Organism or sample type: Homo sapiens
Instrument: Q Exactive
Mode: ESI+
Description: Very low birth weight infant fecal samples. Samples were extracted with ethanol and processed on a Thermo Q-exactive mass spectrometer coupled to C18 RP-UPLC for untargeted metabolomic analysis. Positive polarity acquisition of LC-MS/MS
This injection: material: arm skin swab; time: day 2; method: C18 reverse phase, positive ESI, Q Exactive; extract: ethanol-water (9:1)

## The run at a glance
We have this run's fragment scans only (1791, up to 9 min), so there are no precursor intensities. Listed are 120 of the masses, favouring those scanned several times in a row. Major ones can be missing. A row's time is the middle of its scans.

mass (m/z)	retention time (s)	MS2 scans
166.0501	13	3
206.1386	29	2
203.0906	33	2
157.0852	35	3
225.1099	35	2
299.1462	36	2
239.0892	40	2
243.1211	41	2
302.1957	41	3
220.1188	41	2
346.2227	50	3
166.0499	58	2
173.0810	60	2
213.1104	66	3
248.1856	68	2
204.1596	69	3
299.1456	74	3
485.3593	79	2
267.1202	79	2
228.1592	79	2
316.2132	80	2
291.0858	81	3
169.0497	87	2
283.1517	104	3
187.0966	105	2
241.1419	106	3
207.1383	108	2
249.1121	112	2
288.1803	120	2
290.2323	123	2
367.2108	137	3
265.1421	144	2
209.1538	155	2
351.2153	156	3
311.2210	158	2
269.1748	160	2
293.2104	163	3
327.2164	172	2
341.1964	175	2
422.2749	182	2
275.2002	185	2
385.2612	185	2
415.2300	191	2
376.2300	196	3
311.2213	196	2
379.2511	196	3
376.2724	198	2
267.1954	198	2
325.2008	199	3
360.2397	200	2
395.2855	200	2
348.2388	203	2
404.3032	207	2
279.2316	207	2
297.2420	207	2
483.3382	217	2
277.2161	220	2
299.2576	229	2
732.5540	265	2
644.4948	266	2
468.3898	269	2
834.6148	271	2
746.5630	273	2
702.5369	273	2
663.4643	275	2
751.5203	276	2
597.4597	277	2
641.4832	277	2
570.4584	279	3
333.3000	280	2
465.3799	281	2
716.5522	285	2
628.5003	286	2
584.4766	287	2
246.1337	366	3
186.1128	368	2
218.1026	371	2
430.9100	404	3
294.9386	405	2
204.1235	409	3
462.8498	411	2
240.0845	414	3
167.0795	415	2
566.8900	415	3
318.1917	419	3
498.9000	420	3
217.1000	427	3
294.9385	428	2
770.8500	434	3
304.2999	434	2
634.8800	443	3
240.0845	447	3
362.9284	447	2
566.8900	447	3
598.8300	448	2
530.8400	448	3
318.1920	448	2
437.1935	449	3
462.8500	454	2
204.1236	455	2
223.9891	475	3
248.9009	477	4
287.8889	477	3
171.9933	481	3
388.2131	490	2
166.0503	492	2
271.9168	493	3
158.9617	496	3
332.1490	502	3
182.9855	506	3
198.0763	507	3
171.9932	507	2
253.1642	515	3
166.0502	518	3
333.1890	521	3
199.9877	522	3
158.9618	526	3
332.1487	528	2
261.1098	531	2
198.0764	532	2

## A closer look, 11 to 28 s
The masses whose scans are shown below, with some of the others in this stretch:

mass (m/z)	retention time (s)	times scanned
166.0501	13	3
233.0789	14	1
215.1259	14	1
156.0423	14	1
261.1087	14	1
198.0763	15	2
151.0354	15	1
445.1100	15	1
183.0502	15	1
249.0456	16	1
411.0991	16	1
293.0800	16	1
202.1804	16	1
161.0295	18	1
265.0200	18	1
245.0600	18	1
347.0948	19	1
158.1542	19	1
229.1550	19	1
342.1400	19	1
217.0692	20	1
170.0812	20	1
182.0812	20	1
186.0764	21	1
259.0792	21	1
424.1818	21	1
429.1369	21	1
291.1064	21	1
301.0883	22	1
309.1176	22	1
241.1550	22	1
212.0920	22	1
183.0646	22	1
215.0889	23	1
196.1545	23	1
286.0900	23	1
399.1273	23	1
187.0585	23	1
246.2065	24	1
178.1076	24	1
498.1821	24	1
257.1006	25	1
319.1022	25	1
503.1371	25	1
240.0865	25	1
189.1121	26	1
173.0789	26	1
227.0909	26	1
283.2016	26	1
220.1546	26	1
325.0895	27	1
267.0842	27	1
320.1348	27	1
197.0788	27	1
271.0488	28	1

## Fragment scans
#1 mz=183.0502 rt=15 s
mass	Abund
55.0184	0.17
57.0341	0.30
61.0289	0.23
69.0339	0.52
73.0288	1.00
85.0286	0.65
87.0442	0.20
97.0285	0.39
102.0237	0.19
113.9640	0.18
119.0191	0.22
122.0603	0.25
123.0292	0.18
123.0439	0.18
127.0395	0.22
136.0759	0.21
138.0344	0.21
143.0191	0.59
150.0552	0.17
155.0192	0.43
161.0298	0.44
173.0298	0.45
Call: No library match. No confident formula. Losses from the precursor: C2H4 to 155.0192, C2H4O2 to 123.0292. Low-mass fragments fit 73.0288 C3H5O2+, 61.0289 C2H5O2+.

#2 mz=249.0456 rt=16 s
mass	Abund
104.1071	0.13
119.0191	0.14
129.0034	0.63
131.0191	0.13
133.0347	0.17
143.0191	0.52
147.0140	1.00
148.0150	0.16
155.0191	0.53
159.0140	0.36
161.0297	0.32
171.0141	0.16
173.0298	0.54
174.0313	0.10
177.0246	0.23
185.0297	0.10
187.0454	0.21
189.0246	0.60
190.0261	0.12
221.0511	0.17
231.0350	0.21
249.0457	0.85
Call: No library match. No confident formula. Losses from the precursor: H2O to 231.0350, CO to 221.0511, C2H4O2 to 189.0246, CH2O2 + H2O to 185.0297.

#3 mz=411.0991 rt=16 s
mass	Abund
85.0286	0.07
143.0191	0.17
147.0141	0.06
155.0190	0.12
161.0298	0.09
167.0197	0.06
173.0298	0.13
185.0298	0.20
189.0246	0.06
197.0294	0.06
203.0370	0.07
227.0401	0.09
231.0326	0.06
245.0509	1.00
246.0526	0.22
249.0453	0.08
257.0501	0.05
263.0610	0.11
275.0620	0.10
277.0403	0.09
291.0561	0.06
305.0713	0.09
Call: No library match. Candidate ion formulas, none certain: C19H20N2NaO5S+ 0.19. Low-mass fragments fit 85.0286 C4H5O2+.

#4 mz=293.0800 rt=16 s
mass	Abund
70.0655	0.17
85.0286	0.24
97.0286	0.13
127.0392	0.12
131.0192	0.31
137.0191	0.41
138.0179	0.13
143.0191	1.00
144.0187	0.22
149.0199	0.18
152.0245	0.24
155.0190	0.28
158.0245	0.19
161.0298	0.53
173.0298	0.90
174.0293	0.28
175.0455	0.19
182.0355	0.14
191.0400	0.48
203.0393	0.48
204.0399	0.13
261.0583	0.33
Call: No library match. No confident formula. Low-mass fragments fit 127.0392 C6H7O3+, 97.0286 C5H5O2+, 85.0286 C4H5O2+, 70.0655 C4H8N+. Commonly read as 70.0655 (proline immonium), though other structures fit.

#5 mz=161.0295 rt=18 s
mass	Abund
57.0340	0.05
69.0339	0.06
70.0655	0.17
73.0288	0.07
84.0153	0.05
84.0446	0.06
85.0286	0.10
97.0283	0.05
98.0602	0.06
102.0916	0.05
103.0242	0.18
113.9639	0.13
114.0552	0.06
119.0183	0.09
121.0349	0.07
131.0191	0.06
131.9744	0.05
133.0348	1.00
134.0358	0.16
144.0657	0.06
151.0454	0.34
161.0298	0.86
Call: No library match. No confident formula. Losses from the precursor: CO to 133.0348.

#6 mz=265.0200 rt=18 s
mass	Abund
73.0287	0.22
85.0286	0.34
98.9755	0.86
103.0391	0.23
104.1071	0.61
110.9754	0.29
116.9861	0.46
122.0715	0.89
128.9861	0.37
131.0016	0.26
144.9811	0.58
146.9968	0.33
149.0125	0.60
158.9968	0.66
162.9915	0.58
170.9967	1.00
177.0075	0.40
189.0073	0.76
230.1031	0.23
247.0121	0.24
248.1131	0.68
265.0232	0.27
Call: Reads as calcium adduct ion (CaC11H13O3S+). Confidence 0.60.

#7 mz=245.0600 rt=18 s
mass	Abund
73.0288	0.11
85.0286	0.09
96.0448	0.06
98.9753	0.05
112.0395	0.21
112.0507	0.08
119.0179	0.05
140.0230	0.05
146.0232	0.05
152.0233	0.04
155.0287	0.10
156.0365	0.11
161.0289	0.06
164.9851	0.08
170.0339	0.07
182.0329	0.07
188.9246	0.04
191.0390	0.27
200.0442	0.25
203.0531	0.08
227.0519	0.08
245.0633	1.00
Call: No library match. No confident formula. Low-mass fragments fit 112.0395 C5H6NO2+, 96.0448 C5H6NO+, 85.0286 C4H5O2+, 73.0288 C3H5O2+.

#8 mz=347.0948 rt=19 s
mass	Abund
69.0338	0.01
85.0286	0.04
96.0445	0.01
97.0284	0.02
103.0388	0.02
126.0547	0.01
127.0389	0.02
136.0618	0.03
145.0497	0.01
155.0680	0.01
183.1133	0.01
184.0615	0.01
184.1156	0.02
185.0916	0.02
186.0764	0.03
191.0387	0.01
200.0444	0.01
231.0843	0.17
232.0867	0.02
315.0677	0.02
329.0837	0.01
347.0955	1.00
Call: Best ion formula, uncertain: C12H20NaO10+. Confidence 0.63.
Peak formulas, by exact mass:
347.0955 = C12H20NaO10+ precursor
329.0837 = C12H18NaO9+ loss of H2O
315.0677 = C11H16NaO9+ loss of CH4O
231.0843 = C8H16NaO6+ loss of C4H4O4
155.0680 = C6H12NaO3+ loss of C6H8O7
145.0497 = C6H9O4+
127.0389 = C6H7O3+
103.0388 = C4H7O3+
97.0284 = C5H5O2+
85.0286 = C4H5O2+
69.0338 = C4H5O+

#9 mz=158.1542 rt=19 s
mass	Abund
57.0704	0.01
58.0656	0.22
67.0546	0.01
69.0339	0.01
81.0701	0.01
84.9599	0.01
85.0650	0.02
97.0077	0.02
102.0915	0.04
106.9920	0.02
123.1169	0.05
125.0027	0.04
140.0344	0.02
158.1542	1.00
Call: [M+H]+ of C9H19NO; best candidate, uncertain: 2,2,6,6-Tetramethyl-4-piperidinol, CC1(C)CC(O)CC(C)(C)N1. Confidence 0.58.
Candidates for C9H19NO [M+H]+, with the chance of each:
2,2,6,6-Tetramethyl-4-piperidinol, CC1(C)CC(O)CC(C)(C)N1: 0.58
other: 0.42
Peak formulas, by exact mass:
158.1542 = C9H20NO+ precursor
123.1169 = C9H15+ loss of H2O + NH3
102.0915 = C5H12NO+ loss of C4H8
85.0650 = C5H9O+ loss of C4H11N
81.0701 = C6H9+
69.0339 = C4H5O+
67.0546 = C5H7+
58.0656 = C3H8N+ loss of C6H12O
57.0704 = C4H9+ loss of C5H11NO

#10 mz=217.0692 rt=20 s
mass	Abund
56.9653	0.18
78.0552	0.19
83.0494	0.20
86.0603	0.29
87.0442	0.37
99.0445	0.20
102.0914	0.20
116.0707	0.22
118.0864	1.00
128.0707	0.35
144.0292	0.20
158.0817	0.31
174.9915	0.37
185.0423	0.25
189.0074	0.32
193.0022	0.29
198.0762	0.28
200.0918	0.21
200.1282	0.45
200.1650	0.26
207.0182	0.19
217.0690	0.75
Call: Best ion formula, uncertain: C7H14NaO6+. A better scan would help confirm this. Much of the strong signal is not assigned to this ion.

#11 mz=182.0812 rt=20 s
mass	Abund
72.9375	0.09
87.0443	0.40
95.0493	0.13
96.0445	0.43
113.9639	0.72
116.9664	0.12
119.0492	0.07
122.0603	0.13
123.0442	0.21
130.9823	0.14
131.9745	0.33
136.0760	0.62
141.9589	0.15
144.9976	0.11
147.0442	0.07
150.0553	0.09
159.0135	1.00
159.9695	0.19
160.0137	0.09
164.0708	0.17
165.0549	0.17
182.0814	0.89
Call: Best ion formula, uncertain: C9H12NO3+.

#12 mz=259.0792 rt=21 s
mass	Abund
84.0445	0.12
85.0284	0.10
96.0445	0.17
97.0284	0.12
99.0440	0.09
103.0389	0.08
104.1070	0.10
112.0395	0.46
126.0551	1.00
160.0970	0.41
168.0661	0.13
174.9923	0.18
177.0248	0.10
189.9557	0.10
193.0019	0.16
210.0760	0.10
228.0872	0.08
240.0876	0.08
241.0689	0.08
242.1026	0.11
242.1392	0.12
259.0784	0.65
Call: Best ion formula, uncertain: C9H16NaO7+. This ion alone may not settle the call. Much of the strong signal is not assigned to this ion.

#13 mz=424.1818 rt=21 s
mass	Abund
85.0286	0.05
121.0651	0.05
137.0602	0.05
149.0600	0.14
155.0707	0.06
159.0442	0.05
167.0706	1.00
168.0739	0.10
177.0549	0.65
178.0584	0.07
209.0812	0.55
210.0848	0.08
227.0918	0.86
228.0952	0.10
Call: Ion C17H30NO11+, likely [M+NH4]+ of C17H26O11; structure open. Confidence 0.98.
Candidates for C17H26O11 [M+NH4]+, with the chance of each:
COc1cc(C(O)C(O)CO)cc(OC)c1OC1OC(CO)C(O)C(O)C1O: 0.15
COc1cc(C(O)C(CO)OC2OC(CO)C(O)C(O)C2O)cc(OC)c1O: 0.13
COc1cc(C(OC2OC(CO)C(O)C(O)C2O)C(O)CO)cc(OC)c1O: 0.12
COc1cc(C(O)C(O)COC2OC(CO)C(O)C(O)C2O)cc(OC)c1O: 0.03
other: 0.57
Peak formulas, by exact mass:
227.0918 = C11H15O5+ loss of C6H15NO6
209.0812 = C11H13O4+
177.0549 = C10H9O3+
167.0706 = C9H11O3+
159.0442 = C10H7O2+
155.0707 = C8H11O3+
149.0600 = C9H9O2+
137.0602 = C8H9O2+
121.0651 = C8H9O+
85.0286 = C4H5O2+

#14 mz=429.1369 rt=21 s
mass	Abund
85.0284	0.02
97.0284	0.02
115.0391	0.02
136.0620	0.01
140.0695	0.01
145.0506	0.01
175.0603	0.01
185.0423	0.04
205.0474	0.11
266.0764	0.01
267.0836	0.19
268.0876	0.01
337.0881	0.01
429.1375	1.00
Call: Elutes with scan 13, and together they fit one molecule, C17H26O11, as [M+NH4]+ there and [M+Na]+ here. [M+Na]+ of C17H26O11; a weak lead is COc1cc(C(O)C(O)CO)cc(OC)c1OC1OC(CO)C(O)C(O)C1O or something close to it. Confidence 0.68. Class: Organooxygen compounds.
Peak formulas, by exact mass:
429.1375 = C17H26NaO11+ precursor
267.0836 = C11H16NaO6+ loss of C6H10O5
205.0474 = C9H10NaO4+
185.0423 = C6H10NaO5+
175.0603 = C7H11O5+
145.0506 = C6H9O4+
115.0391 = C5H7O3+
97.0284 = C5H5O2+
85.0284 = C4H5O2+

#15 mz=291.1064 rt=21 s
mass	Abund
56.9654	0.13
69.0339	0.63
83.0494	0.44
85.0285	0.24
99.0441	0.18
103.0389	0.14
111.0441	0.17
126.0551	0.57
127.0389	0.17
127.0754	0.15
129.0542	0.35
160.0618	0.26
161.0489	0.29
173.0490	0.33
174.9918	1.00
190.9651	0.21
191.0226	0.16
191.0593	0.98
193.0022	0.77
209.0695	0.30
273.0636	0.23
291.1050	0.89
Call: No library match. No confident formula. Losses from the precursor: C6H10O5 to 129.0542, C6H12O6 to 111.0441. Low-mass fragments fit 160.0618 C7H6N5+, 127.0754 C7H11O2+, 126.0551 C6H8NO2+, 111.0441 C6H7O2+, 103.0389 C4H7O3+, 99.0441 C5H7O2+, 85.0285 C4H5O2+, 83.0494 C5H7O+, 69.0339 C4H5O+.

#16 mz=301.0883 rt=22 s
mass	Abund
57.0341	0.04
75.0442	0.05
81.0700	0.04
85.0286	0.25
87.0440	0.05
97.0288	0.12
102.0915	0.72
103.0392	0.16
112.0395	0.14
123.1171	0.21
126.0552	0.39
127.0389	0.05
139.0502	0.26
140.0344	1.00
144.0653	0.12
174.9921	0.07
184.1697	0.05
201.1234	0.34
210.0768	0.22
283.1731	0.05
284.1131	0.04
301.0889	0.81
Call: Best ion formula, uncertain: C11H18NaO8+. A better scan would help confirm this. Much of the strong signal is not assigned to this ion.

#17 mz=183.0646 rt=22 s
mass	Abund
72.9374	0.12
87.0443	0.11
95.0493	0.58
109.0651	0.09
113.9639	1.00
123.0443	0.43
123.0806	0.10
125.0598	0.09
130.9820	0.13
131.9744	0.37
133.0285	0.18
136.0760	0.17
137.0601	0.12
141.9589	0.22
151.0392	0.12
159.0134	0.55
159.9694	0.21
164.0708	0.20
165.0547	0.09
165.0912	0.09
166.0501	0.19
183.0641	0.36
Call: Composition C9H11O4+; not identified further. A better scan would help confirm this. Much of the strong signal is not assigned to this ion.

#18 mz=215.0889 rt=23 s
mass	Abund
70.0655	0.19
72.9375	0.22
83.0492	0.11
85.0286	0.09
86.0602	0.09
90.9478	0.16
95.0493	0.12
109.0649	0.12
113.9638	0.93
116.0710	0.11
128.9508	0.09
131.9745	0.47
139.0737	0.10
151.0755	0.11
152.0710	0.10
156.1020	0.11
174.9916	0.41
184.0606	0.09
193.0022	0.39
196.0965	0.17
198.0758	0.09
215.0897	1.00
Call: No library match. No confident formula. Low-mass fragments fit 86.0602 C4H8NO+, 70.0655 C4H8N+. Commonly read as 70.0655 (proline immonium), though other structures fit.

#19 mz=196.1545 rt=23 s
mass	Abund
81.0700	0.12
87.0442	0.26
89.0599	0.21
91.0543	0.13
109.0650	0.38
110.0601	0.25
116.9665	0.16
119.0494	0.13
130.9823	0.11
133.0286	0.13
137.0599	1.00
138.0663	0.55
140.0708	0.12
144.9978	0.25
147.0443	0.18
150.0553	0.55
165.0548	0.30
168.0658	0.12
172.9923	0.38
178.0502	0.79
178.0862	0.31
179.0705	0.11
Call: Composition C8H22NO4+; not identified further. A better scan would help confirm this. Much of the strong signal is not assigned to this ion.

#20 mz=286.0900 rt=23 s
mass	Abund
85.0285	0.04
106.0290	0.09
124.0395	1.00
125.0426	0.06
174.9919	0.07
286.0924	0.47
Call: Ion C12H16NO7+, likely [M+H]+ of C12H15NO7; structure open. Confidence 0.75.
Peak formulas, by exact mass:
286.0924 = C12H16NO7+ precursor
124.0395 = C6H6NO2+ loss of C6H10O5
106.0290 = C6H4NO+ loss of C6H12O6
85.0285 = C4H5O2+

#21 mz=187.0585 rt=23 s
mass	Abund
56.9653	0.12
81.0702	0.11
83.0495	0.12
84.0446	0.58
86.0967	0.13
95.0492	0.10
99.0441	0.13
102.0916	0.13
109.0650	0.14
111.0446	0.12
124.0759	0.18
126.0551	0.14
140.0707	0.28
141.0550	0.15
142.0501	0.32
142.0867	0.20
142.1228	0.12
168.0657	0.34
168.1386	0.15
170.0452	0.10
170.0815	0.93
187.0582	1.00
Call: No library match. No confident formula. Low-mass fragments fit 142.0501 C6H8NO3+, 109.0650 C7H9O+, 99.0441 C5H7O2+, 95.0492 C6H7O+, 84.0446 C4H6NO+, 83.0495 C5H7O+, 81.0702 C6H9+. Commonly read as 84.0446 (glutamate or glutamine fragment), though other structures fit.

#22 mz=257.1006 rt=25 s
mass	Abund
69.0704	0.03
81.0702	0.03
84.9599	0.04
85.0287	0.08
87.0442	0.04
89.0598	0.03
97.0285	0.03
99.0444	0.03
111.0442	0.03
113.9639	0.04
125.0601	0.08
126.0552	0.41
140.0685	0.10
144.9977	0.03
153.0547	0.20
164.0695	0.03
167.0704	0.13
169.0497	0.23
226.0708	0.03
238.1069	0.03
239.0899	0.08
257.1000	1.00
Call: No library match. No confident formula. Losses from the precursor: H2O to 239.0899. Low-mass fragments fit 153.0547 C8H9O3+, 126.0552 C6H8NO2+, 125.0601 C7H9O2+, 111.0442 C6H7O2+, 99.0444 C5H7O2+, 97.0285 C5H5O2+, 89.0598 C4H9O2+, 87.0442 C4H7O2+, 85.0287 C4H5O2+, 81.0702 C6H9+, 69.0704 C5H9+.

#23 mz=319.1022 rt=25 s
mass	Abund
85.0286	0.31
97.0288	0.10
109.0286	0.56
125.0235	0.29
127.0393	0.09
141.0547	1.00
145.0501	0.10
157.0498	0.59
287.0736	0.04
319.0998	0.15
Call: Formula only (level 4): ion C13H19O9+; adduct uncertain.
Peak formulas, by exact mass:
319.0998 = C13H19O9+ precursor
157.0498 = C7H9O4+ loss of C6H10O5
145.0501 = C6H9O4+ loss of C7H10O5
141.0547 = C7H9O3+ loss of C6H10O6
127.0393 = C6H7O3+ loss of C7H12O6
125.0235 = C6H5O3+ loss of C7H14O6
109.0286 = C6H5O2+
97.0288 = C5H5O2+
85.0286 = C4H5O2+

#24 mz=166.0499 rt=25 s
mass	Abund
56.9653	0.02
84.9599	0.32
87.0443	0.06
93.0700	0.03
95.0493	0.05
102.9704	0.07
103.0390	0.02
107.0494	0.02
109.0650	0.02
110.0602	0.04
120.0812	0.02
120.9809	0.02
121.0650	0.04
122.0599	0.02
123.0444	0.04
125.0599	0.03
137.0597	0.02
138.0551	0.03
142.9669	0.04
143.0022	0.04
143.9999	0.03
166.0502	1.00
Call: Ion C8H8NO3+, likely [M+H]+ of C8H7NO3; structure open.

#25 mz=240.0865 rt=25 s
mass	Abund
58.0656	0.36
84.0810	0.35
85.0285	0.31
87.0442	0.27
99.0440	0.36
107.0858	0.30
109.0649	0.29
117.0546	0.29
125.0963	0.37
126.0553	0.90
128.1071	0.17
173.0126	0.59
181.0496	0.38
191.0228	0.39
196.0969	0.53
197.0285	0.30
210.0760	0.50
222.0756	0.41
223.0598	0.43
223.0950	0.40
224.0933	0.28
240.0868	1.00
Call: Composition C11H14NO5+; not identified further. Confidence 0.93.
Peak formulas, by exact mass:
240.0868 = C11H14NO5+ precursor
223.0598 = C11H11O5+ loss of NH3
222.0756 = C11H12NO4+ loss of H2O
210.0760 = C10H12NO4+ loss of CH2O
196.0969 = C10H14NO3+ loss of CO2
181.0496 = C9H9O4+ loss of C2H5NO
126.0553 = C6H8NO2+ loss of C5H6O3
125.0963 = C8H13O+ loss of C3HNO4
117.0546 = C5H9O3+ loss of C6H5NO2
109.0649 = C7H9O+ loss of C4H5NO4
107.0858 = C8H11+ loss of C3H3NO5
99.0440 = C5H7O2+ loss of C6H7NO3
87.0442 = C4H7O2+ loss of C7H7NO3
85.0285 = C4H5O2+ loss of C7H9NO3
84.0810 = C5H10N+ loss of C6H4O5
58.0656 = C3H8N+ loss of C8H6O5

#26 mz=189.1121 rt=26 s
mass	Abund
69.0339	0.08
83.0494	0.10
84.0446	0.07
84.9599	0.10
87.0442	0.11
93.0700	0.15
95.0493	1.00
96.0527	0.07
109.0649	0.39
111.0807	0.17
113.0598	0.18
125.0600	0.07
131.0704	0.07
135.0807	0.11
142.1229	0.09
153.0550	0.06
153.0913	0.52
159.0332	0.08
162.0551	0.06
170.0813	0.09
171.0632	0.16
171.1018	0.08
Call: Ion C9H17O4+, likely [M+H]+ of C9H16O4; structure open. Confidence 0.81.
Peak formulas, by exact mass:
171.1018 = C9H15O3+ loss of H2O
153.0913 = C9H13O2+ loss of 2 H2O
135.0807 = C9H11O+ loss of 3 H2O
131.0704 = C6H11O3+ loss of C3H6O
125.0600 = C7H9O2+
113.0598 = C6H9O2+ loss of C3H8O2
111.0807 = C7H11O+ loss of C2H6O3
109.0649 = C7H9O+
95.0493 = C6H7O+
93.0700 = C7H9+
87.0442 = C4H7O2+ loss of C5H10O2
83.0494 = C5H7O+ loss of C4H10O3
69.0339 = C4H5O+ loss of C5H12O3

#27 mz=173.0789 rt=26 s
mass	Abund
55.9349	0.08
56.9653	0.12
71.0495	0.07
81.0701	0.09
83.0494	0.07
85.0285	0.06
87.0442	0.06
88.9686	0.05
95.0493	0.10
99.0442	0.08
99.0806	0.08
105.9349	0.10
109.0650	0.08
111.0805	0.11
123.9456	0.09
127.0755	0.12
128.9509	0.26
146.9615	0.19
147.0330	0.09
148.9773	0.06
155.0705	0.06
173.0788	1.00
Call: Best ion formula, uncertain: C6H14NaO4+.

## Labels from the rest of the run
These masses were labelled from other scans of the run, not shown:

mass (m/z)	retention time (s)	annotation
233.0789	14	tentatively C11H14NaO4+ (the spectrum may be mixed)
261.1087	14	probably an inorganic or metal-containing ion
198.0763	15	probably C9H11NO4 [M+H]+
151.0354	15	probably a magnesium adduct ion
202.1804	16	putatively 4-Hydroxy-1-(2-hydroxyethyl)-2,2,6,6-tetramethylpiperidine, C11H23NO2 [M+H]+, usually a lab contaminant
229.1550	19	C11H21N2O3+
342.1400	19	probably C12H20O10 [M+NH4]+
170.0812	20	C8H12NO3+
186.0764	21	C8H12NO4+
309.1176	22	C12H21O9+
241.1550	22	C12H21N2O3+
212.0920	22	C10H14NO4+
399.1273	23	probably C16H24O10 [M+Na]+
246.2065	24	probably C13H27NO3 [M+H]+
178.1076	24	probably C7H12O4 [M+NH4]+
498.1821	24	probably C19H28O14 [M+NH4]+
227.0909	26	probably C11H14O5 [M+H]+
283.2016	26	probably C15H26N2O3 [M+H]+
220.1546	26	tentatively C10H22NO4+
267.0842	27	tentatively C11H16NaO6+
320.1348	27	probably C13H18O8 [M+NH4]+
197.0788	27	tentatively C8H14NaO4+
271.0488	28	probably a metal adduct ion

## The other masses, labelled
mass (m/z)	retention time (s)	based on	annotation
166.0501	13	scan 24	probably C8H7NO3 [M+H]+
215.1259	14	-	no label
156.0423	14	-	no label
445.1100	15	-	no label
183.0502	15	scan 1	no label
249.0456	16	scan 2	no label
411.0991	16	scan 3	no label
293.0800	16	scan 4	no label
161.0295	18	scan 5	no label
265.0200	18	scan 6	probably a calcium adduct ion
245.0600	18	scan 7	no label
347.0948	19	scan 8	tentatively C12H20NaO10+
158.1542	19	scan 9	tentatively 2,2,6,6-Tetramethyl-4-piperidinol, C9H19NO [M+H]+, usually a lab contaminant
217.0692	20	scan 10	tentatively C7H14NaO6+ (the spectrum may be mixed)
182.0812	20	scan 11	tentatively C9H12NO3+
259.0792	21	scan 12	tentatively C9H16NaO7+ (the spectrum may be mixed)
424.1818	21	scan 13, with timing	probably [M+NH4]+ of the molecule that gives 429.1369 (C17H26O11)
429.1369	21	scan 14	tentatively COc1cc(C(O)C(O)CO)cc(OC)c1OC1OC(CO)C(O)C(O)C1O or an isomer, C17H26O11 [M+Na]+
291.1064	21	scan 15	no label
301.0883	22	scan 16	tentatively C11H18NaO8+ (the spectrum may be mixed)
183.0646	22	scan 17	probably C9H11O4+ (the spectrum may be mixed)
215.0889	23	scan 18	no label
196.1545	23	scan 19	probably C8H22NO4+ (the spectrum may be mixed)
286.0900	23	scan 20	probably C12H15NO7 [M+H]+
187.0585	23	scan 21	no label
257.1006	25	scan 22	no label
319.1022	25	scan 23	C13H19O9+
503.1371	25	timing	probably [M+Na]+ of the molecule that gives 498.1821 (C19H28O14)
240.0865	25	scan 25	C11H14NO5+
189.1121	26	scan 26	probably C9H16O4 [M+H]+
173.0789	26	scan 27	tentatively C6H14NaO4+
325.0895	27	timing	probably [M+Na]+ of the molecule that gives 320.1348 (C13H18O8)

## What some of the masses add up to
- At 21 s, 2 masses probably come from one molecule, tentatively COc1cc(C(O)C(O)CO)cc(OC)c1OC1OC(CO)C(O)C(O)C1O or an isomer (C17H26O11): 429.1369 [M+Na]+ and 424.1818 [M+NH4]+.
- At 24 s, 2 masses probably come from one molecule, C19H28O14: 498.1821 [M+NH4]+ and 503.1371 [M+Na]+.
- At 27 s, 2 masses probably come from one molecule, C13H18O8: 320.1348 [M+NH4]+ and 325.0895 [M+Na]+.